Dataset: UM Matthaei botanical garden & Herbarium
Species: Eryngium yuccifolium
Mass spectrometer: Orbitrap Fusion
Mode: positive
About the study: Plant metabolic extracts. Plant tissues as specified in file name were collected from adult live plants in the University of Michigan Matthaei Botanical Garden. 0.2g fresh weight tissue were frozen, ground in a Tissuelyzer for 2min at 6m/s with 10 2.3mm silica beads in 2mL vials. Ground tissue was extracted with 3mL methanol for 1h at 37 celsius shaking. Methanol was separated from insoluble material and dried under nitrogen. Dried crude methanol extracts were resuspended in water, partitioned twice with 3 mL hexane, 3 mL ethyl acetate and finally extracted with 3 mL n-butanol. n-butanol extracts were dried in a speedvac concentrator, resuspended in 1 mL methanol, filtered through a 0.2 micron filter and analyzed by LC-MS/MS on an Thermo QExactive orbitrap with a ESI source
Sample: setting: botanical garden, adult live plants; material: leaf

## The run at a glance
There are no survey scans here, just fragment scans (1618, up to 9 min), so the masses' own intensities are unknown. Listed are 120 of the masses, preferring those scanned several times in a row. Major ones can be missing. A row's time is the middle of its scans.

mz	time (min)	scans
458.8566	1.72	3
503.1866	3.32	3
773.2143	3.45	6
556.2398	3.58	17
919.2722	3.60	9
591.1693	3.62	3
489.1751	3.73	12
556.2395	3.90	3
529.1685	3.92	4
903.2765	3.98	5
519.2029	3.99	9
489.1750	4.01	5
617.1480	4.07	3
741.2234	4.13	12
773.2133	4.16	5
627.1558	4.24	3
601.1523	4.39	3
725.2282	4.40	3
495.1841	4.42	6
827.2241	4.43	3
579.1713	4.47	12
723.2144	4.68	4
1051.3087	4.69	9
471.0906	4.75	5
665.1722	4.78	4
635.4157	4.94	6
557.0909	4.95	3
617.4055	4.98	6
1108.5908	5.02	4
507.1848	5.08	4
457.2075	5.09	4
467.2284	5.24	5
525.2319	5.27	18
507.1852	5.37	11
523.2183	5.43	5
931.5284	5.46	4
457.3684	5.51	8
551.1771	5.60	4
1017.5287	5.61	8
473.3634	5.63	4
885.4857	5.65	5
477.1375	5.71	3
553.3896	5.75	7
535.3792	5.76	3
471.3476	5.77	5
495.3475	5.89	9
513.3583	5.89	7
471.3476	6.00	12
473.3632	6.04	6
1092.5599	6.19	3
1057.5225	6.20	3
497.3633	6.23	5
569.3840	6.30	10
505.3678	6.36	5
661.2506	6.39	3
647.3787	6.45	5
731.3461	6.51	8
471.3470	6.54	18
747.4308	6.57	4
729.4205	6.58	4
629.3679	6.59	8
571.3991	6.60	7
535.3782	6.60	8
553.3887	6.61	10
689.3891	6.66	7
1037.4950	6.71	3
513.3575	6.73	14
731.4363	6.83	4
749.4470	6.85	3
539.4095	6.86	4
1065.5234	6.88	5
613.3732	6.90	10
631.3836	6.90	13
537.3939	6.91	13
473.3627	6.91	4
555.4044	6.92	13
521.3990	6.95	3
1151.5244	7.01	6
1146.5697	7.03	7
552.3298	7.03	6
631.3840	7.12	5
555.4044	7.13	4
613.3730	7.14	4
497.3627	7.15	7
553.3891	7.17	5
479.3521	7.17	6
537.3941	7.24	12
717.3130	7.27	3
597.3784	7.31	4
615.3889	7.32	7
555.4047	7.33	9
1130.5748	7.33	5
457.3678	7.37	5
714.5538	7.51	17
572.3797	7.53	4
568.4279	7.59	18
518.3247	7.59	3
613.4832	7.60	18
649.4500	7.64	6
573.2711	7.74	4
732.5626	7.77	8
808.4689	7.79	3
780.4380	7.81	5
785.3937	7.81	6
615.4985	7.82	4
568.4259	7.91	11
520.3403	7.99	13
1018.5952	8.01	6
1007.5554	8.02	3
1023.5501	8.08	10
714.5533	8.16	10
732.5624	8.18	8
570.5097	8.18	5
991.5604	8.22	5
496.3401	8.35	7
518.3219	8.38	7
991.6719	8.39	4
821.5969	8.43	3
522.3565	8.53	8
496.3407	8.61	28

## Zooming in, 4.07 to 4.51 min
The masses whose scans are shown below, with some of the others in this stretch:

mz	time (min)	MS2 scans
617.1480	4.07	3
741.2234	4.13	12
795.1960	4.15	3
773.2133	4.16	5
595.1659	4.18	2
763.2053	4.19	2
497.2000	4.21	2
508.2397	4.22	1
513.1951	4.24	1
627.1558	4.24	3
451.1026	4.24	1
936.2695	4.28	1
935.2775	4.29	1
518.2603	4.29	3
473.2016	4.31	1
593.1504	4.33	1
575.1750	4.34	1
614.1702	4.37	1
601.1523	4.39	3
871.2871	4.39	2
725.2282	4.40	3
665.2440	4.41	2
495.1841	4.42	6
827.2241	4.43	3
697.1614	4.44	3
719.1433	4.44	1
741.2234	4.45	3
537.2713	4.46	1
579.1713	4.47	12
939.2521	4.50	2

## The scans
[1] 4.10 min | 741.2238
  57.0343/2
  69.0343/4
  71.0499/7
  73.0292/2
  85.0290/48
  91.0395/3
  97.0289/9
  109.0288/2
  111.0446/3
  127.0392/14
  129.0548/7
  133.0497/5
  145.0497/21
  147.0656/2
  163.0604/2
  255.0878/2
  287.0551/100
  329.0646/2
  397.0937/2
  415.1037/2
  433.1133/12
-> [M+H]+ of C33H40O19. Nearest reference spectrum Grosvenorine, CC1OC(Oc2c(-c3ccc(O)cc3)oc3cc(OC4OC(C)C(O)C(O)C4OC4OC(CO)C(O)C(O)C4O)cc(O)c3c2=O)C(O)C(O)C1O; the fit is partial, so an isomer is as likely. Belongs to Phenylpropanoids and polyketides / Flavonoids.
Annotated peaks:
  57.0343 C3H5O+
  71.0499 C4H7O+
  85.0290 C4H5O2+
  111.0446 C6H7O2+
  127.0392 C6H7O3+
  129.0548 C6H9O3+
  145.0497 C6H9O4+
  147.0656 C6H11O4+
  287.0551 C15H11O6+
  433.1133 C21H21O10+

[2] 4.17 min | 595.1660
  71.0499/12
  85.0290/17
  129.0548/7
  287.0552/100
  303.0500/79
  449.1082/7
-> Putatively Quercetin-3,7-O-alpha-L-dirhamnopyranoside (C27H30O15, [M+H]+): CC1OC(Oc2cc(O)c3c(=O)c(OC4OC(C)C(O)C(O)C4O)c(-c4ccc(O)c(O)c4)oc3c2)C(O)C(O)C1O Regioisomers cannot be ruled out by MS2. Class: Phenylpropanoids and polyketides / Flavonoids.
Annotated peaks:
  71.0499 C4H7O+
  85.0290 C4H5O2+
  129.0548 C6H9O3+
  287.0552 C15H11O6+
  303.0500 C15H11O7+
  449.1082 C21H21O11+

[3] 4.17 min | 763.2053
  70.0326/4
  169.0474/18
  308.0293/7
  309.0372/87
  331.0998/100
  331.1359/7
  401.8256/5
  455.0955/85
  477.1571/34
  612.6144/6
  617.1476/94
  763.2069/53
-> Appears at about the same time as scan 1, and the two masses fit one molecule, C33H40O19, as [M+H]+ there and [M+Na]+ here. From this scan alone: [M+Na]+ of C33H40O19; a weak lead is CC1OC(Oc2c(-c3ccc(O)cc3)oc3cc(OC4OC(CO)C(O)C(O)C4OC4OC(C)C(O)C(O)C4O)cc(O)c3c2=O)C(O)C(O)C1O or something close to it. (p = 0.52). Likely class: Flavonoids.
Annotated peaks:
  169.0474 C6H10NaO4+
  309.0372 C15H10NaO6+
  331.0998 C12H20NaO9+
  455.0955 C21H20NaO10+
  477.1571 C27H25O8+
  617.1476 C27H30NaO15+
  763.2069 precursor
Possible structures for C33H40O19 [M+Na]+ (probability):
  CC1OC(Oc2c(-c3ccc(O)cc3)oc3cc(OC4OC(CO)C(O)C(O)C4OC4OC(C)C(O)C(O)C4O)cc(O)c3c2=O)C(O)C(O)C1O: 0.28
  Kaempferol-3-Glucoside-2''-Rhamnoside-7-Rhamnoside, CC1OC(Oc2cc(O)c3c(=O)c(OC4OC(CO)C(O)C(O)C4OC4OC(C)C(O)C(O)C4O)c(-c4ccc(O)cc4)oc3c2)C(O)C(O)C1O: 0.23
  Kaempferol-3-O-robinoside-7-O-rhamnoside, CC1OC(OCC2OC(Oc3c(-c4ccc(O)cc4)oc4cc(OC5OC(C)C(O)C(O)C5O)cc(O)c4c3=O)C(O)C(O)C2O)C(O)C(O)C1O: 0.19
  not listed: 0.30

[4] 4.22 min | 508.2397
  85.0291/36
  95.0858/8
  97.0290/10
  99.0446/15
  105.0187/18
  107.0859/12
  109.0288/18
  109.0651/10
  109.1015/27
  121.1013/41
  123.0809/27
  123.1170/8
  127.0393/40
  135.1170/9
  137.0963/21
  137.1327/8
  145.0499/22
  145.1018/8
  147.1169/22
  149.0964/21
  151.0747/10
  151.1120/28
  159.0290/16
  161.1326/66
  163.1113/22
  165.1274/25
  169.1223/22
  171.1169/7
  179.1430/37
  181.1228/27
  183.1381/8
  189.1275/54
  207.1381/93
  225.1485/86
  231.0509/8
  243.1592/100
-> Likely formula C22H34O12 ([M+NH4]+, ion C22H38NO12+). (p = 0.98).
Annotated peaks:
  85.0291 C4H5O2+
  95.0858 C7H11+
  97.0290 C5H5O2+
  99.0446 C5H7O2+
  105.0187 C3H5O4+
  107.0859 C8H11+
  109.0288 C6H5O2+
  109.0651 C7H9O+
  109.1015 C8H13+
  121.1013 C9H13+
  123.0809 C8H11O+
  123.1170 C9H15+
  127.0393 C6H7O3+
  135.1170 C10H15+
  137.0963 C9H13O+
  137.1327 C10H17+
  145.0499 C6H9O4+
  145.1018 C11H13+
  147.1169 C11H15+
  149.0964 C10H13O+
  151.1120 C10H15O+
  159.0290 C6H7O5+
  161.1326 C12H17+
  163.1113 C11H15O+
  165.1274 C11H17O+
  169.1223 C10H17O2+
  171.1169 C13H15+
  179.1430 C12H19O+
  181.1228 C11H17O2+
  183.1381 C11H19O2+
  189.1275 C13H17O+
  207.1381 C13H19O2+
  225.1485 C13H21O3+
  231.0509 C9H11O7+
  243.1592 C13H23O4+

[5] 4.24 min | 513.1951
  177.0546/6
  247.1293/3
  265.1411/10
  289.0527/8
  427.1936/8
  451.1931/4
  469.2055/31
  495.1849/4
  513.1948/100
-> Elutes with scan 4, and together they fit one molecule, C22H34O12, as [M+NH4]+ there and [M+Na]+ here. So this ion is probably C22H34NaO12+.
Annotated peaks:
  177.0546 C10H9O3+
  265.1411 C13H22NaO4+
  427.1936 C19H32NaO9+ loss of C3H2O3
  469.2055 C21H34NaO10+ loss of CO2
  495.1849 C22H32NaO11+ loss of H2O
  513.1948 precursor

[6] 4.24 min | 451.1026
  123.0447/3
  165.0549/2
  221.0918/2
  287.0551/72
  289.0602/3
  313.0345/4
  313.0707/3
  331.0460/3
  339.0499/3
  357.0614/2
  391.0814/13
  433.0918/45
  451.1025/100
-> Ion formula C24H19O9+; adduct and structure open. Possibly formed in the source. (p = 0.96).
Annotated peaks:
  123.0447 C7H7O2+
  287.0551 C15H11O6+
  313.0345 C16H9O7+
  313.0707 C17H13O6+
  391.0814 C22H15O7+ loss of C2H4O2
  433.0918 C24H17O8+ loss of H2O
  451.1025 precursor

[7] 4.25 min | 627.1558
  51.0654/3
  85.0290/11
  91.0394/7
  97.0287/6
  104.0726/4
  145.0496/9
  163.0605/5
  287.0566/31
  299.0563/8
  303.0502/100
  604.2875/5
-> Likely formula C27H30O17 ([M+H]+, ion C27H31O17+). (p = 0.89). Likely class: Flavonoids.
Annotated peaks:
  85.0290 C4H5O2+
  91.0394 C3H7O3+
  97.0287 C5H5O2+
  145.0496 C6H9O4+
  163.0605 C6H11O5+
  287.0566 C15H11O6+
  299.0563 C16H11O6+
  303.0502 C15H11O7+
Possible structures for C27H30O17 [M+H]+ (probability):
  q-Gal-glu, O=c1c(OC2OC(CO)C(O)C(O)C2O)c(-c2ccc(O)c(O)c2)oc2cc(OC3OC(CO)C(O)C(O)C3O)cc(O)c12: 0.24
  Quercetin 3-gentiobioside, O=c1c(OC2OC(COC3OC(CO)C(O)C(O)C3O)C(O)C(O)C2O)c(-c2ccc(O)c(O)c2)oc2cc(O)cc(O)c12: 0.07
  Quercetin 3-O-sophoroside, O=c1c(OC2OC(CO)C(O)C(O)C2OC2OC(CO)C(O)C(O)C2O)c(-c2ccc(O)c(O)c2)oc2cc(O)cc(O)c12: 0.07
  Quercetin-3,4'-O-di-beta-glucoside, O=c1c(OC2OC(CO)C(O)C(O)C2O)c(-c2ccc(OC3OC(CO)C(O)C(O)C3O)c(O)c2)oc2cc(O)cc(O)c12: 0.04
  Quercetin 3-beta-laminaribioside, O=c1c(OC2OC(CO)C(O)C(OC3OC(CO)C(O)C(O)C3O)C2O)c(-c2ccc(O)c(O)c2)oc2cc(O)cc(O)c12: 0.04
  not listed: 0.54

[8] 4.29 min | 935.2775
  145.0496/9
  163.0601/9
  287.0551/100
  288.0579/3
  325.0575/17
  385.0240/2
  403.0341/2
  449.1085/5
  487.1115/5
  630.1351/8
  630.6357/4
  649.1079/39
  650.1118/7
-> Best ion formula, uncertain: C43H49O23+. The selected precursor is its M+2 isotope peak. (p = 0.62)

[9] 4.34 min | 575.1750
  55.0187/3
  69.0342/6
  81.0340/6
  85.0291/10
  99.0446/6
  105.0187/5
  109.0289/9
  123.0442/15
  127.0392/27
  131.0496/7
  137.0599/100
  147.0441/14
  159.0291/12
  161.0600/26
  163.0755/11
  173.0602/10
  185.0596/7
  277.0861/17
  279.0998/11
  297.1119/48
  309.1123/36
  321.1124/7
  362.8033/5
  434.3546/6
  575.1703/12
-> Ion formula C28H31O13+; adduct and structure open. (p = 0.95).
Annotated peaks:
  69.0342 C4H5O+
  81.0340 C5H5O+
  85.0291 C4H5O2+
  99.0446 C5H7O2+
  105.0187 C3H5O4+
  109.0289 C6H5O2+
  123.0442 C7H7O2+
  127.0392 C6H7O3+
  131.0496 C9H7O+
  137.0599 C8H9O2+
  147.0441 C9H7O2+
  159.0291 C6H7O5+
  161.0600 C10H9O2+
  163.0755 C10H11O2+
  173.0602 C11H9O2+
  185.0596 C12H9O2+
  277.0861 C18H13O3+
  309.1123 C19H17O4+
  321.1124 C20H17O4+

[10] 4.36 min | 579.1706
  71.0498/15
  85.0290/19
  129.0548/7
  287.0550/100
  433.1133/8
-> [M+H]+, C27H30O14, CC1OC(Oc2cc(O)c3c(=O)c(OC4OC(C)C(O)C(O)C4O)c(-c4ccc(O)cc4)oc3c2)C(O)C(O)C1O, Kaempferitrin [level 2] Isomers are not excluded. Belongs to Phenylpropanoids and polyketides / Flavonoids.
Annotated peaks:
  71.0498 C4H7O+
  85.0290 C4H5O2+
  129.0548 C6H9O3+
  287.0550 C15H11O6+
  433.1133 C21H21O10+

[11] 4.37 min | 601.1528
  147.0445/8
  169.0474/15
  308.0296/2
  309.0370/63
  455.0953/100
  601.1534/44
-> Comes out with scan 10, and together they fit one molecule, C27H30O14, as [M+H]+ there and [M+Na]+ here. [M+Na]+ of C27H30O14: Kaempferitrin, CC1OC(Oc2cc(O)c3c(=O)c(OC4OC(C)C(O)C(O)C4O)c(-c4ccc(O)cc4)oc3c2)C(O)C(O)C1O, or an isomer much like it. (p = 0.95).
Annotated peaks:
  147.0445 C9H7O2+
  169.0474 C6H10NaO4+
  309.0370 C15H10NaO6+
  455.0953 C21H20NaO10+
  601.1534 precursor
Possible structures for C27H30O14 [M+Na]+ (probability):
  Kaempferitrin, CC1OC(Oc2cc(O)c3c(=O)c(OC4OC(C)C(O)C(O)C4O)c(-c4ccc(O)cc4)oc3c2)C(O)C(O)C1O: 0.38
  CC(O)C1OC(Oc2c(-c3ccc(O)cc3)oc3cc(OC4OC(C)C(O)C(O)C4O)cc(O)c3c2=O)C(O)C1O: 0.04
  not listed: 0.58

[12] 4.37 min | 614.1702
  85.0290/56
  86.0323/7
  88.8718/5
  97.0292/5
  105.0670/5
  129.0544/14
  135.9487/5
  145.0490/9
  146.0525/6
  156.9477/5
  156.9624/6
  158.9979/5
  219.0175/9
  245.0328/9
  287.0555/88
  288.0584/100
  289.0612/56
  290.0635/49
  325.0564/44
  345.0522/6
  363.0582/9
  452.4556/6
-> Precursor loses C12H20O10 to 290.0635. Small ions: 97.0292 C5H5O2+, 85.0290 C4H5O2+.

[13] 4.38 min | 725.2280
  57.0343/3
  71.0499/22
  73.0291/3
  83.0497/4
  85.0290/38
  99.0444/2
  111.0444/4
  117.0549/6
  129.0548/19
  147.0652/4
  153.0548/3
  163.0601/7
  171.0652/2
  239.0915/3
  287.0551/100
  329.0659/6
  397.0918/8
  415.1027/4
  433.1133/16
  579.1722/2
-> Likely formula C33H40O18 ([M+H]+, ion C33H41O18+). (p = 0.99).
Annotated peaks:
  71.0499 C4H7O+
  85.0290 C4H5O2+
  111.0444 C6H7O2+
  117.0549 C5H9O3+
  129.0548 C6H9O3+
  163.0601 C6H11O5+
  287.0551 C15H11O6+
  329.0659 C17H13O7+
  397.0918 C21H17O8+
  415.1027 C21H19O9+
  433.1133 C21H21O10+
Possible structures for C33H40O18 [M+H]+ (probability):
  Kaempferol-3-Rhamnoside-4''-Rhamnoside-7-Rhamnoside, CC1OC(Oc2cc(O)c3c(=O)c(OC4OC(C)C(OC5OC(C)C(O)C(O)C5O)C(O)C4O)c(-c4ccc(O)cc4)oc3c2)C(O)C(O)C1O: 0.05
  CC1OC(OC2C(C)OC(Oc3c(-c4ccc(O)cc4)oc4cc(O)cc(O)c4c3=O)C(OC3OC(C)C(O)C(O)C3O)C2O)C(O)C(O)C1O (in silico): 0.05
  CC1OC(Oc2cc(O)c3c(=O)c(OC4OC(C)C(O)C(O)C4OC4OC(C)C(O)C(O)C4O)c(-c4ccc(O)cc4)oc3c2)C(O)C(O)C1O: 0.04
  not listed: 0.86

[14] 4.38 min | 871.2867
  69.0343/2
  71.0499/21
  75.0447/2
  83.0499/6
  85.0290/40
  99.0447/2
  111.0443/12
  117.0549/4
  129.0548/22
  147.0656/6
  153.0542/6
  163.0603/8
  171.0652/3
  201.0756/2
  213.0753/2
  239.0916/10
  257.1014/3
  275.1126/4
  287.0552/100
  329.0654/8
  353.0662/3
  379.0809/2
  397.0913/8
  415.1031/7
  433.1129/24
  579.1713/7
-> Likely formula C39H50O22 ([M+H]+, ion C39H51O22+). (p = 0.90). Likely class: Flavonoids.
Annotated peaks:
  71.0499 C4H7O+
  83.0499 C5H7O+
  85.0290 C4H5O2+
  111.0443 C6H7O2+
  117.0549 C5H9O3+
  129.0548 C6H9O3+
  147.0656 C6H11O4+
  153.0542 C8H9O3+
  163.0603 C6H11O5+
  239.0916 C12H15O5+
  287.0552 C15H11O6+
  329.0654 C17H13O7+
  415.1031 C21H19O9+
  433.1129 C21H21O10+
  579.1713 C27H31O14+

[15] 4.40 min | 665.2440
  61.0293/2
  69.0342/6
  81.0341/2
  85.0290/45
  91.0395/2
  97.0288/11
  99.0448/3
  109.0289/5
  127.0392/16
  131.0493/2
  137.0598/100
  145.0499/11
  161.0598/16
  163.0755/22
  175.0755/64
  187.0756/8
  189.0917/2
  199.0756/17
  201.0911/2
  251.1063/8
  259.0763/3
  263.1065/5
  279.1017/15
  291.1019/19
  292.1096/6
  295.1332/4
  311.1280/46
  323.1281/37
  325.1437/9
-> Ion formula C32H41O15+; adduct and structure open. (p = 0.99). Likely class: 2-arylbenzofuran flavonoids.
Annotated peaks:
  69.0342 C4H5O+
  85.0290 C4H5O2+
  97.0288 C5H5O2+
  109.0289 C6H5O2+
  127.0392 C6H7O3+
  137.0598 C8H9O2+
  145.0499 C6H9O4+
  161.0598 C10H9O2+
  163.0755 C10H11O2+
  175.0755 C11H11O2+
  187.0756 C12H11O2+
  199.0756 C13H11O2+
  263.1065 C18H15O2+
  279.1017 C18H15O3+
  291.1019 C19H15O3+
  311.1280 C19H19O4+
  323.1281 C20H19O4+
  325.1437 C20H21O4+

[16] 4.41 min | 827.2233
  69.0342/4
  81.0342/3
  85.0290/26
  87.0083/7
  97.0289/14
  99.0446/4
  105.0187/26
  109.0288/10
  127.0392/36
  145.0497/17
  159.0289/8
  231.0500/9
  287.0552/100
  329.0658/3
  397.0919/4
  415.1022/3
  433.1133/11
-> Ion formula C36H43O22+; adduct and structure open. (p = 0.98). Likely class: Flavonoids.
Annotated peaks:
  85.0290 C4H5O2+
  87.0083 C3H3O3+
  97.0289 C5H5O2+
  105.0187 C3H5O4+
  109.0288 C6H5O2+
  127.0392 C6H7O3+
  145.0497 C6H9O4+
  159.0289 C6H7O5+
  231.0500 C9H11O7+
  287.0552 C15H11O6+
  433.1133 C21H21O10+

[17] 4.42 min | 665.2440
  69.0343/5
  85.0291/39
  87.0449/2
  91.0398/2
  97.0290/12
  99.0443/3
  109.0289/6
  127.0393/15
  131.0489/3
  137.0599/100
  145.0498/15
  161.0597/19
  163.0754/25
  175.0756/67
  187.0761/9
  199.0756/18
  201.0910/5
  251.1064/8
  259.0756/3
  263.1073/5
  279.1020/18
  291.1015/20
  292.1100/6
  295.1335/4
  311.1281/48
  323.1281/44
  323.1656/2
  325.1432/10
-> [M+H-H2O]+ of C32H42O16; a weak lead is COc1cc(C2Oc3c(OC)cc(C=CCOC4OC(CO)C(O)C(O)C4O)cc3C2CO)ccc1OC1OC(CO)C(O)C(O)C1O or something close to it. (p = 0.52). Likely class: 2-arylbenzofuran flavonoids.
Annotated peaks:
  69.0343 C4H5O+
  85.0291 C4H5O2+
  97.0290 C5H5O2+
  109.0289 C6H5O2+
  127.0393 C6H7O3+
  137.0599 C8H9O2+
  145.0498 C6H9O4+
  161.0597 C10H9O2+
  163.0754 C10H11O2+
  175.0756 C11H11O2+
  187.0761 C12H11O2+
  199.0756 C13H11O2+
  201.0910 C13H13O2+
  263.1073 C18H15O2+
  279.1020 C18H15O3+
  291.1015 C19H15O3+
  295.1335 C19H19O3+
  311.1281 C19H19O4+
  323.1281 C20H19O4+
  325.1432 C20H21O4+

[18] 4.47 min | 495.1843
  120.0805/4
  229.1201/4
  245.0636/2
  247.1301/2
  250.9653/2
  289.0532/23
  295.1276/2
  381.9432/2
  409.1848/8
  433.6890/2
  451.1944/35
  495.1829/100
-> Precursor loses CO2 to 451.1944, C3H2O3 to 409.1848.

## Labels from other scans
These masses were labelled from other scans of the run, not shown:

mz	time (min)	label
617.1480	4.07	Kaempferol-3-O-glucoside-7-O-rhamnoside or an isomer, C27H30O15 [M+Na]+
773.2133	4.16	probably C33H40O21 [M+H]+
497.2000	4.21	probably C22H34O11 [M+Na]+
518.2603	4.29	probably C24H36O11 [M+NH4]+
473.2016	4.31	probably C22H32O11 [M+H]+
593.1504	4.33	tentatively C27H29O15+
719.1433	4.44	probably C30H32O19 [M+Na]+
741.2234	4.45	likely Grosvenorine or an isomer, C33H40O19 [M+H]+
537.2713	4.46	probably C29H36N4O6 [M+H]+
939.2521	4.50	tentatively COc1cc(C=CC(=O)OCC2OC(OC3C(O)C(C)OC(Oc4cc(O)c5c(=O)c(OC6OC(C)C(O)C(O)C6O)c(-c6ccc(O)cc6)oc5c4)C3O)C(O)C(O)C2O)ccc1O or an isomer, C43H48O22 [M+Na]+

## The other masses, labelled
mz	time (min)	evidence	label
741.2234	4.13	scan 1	tentatively Grosvenorine or an isomer, C33H40O19 [M+H]+
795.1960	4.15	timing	probably [M+Na]+ of the molecule that gives 773.2133 (C33H40O21)
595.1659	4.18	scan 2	putatively Quercetin-3,7-O-alpha-L-dirhamnopyranoside or an isomer, C27H30O15 [M+H]+
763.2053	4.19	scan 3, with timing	tentatively CC1OC(Oc2c(-c3ccc(O)cc3)oc3cc(OC4OC(CO)C(O)C(O)C4OC4OC(C)C(O)C(O)C4O)cc(O)c3c2=O)C(O)C(O)C1O or an isomer, C33H40O19 [M+Na]+, though it may just be [M+Na]+ of the molecule that gives 741.2234 (tentatively Grosvenorine or an isomer)
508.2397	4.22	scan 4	probably C22H34O12 [M+NH4]+
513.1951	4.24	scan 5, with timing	probably [M+Na]+ of the molecule that gives 508.2397 (C22H34O12)
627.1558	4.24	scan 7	probably C27H30O17 [M+H]+
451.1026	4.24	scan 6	C24H19O9+
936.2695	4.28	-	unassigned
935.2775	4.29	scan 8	perhaps an isotope peak of C43H49O23+
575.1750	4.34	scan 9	C28H31O13+
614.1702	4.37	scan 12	unassigned
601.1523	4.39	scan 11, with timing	probably [M+Na]+ of the molecule that gives 579.1713 (putatively Kaempferitrin or an isomer)
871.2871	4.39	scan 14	probably C39H50O22 [M+H]+
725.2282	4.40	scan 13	probably C33H40O18 [M+H]+
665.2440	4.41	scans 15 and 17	tentatively COc1cc(C2Oc3c(OC)cc(C=CCOC4OC(CO)C(O)C(O)C4O)cc3C2CO)ccc1OC1OC(CO)C(O)C(O)C1O or an isomer, C32H42O16 [M+H-H2O]+
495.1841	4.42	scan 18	unassigned
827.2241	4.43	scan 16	C36H43O22+
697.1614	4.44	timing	probably [M+H]+ of the molecule that gives 719.1433 (C30H32O19)
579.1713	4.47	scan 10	putatively Kaempferitrin or an isomer, C27H30O14 [M+H]+

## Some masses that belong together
- At 4.16 min, 2 masses probably come from one molecule, C33H40O21: 773.2133 [M+H]+ and 795.1960 [M+Na]+.
- At 4.22 min, 2 masses probably come from one molecule, C22H34O12: 508.2397 [M+NH4]+ and 513.1951 [M+Na]+.
- At 4.44 min, 2 masses probably come from one molecule, C30H32O19: 719.1433 [M+Na]+ and 697.1614 [M+H]+.
- At 4.47 min, 2 masses probably come from one molecule, putatively Kaempferitrin or an isomer (C27H30O14): 579.1713 [M+H]+ and 601.1523 [M+Na]+.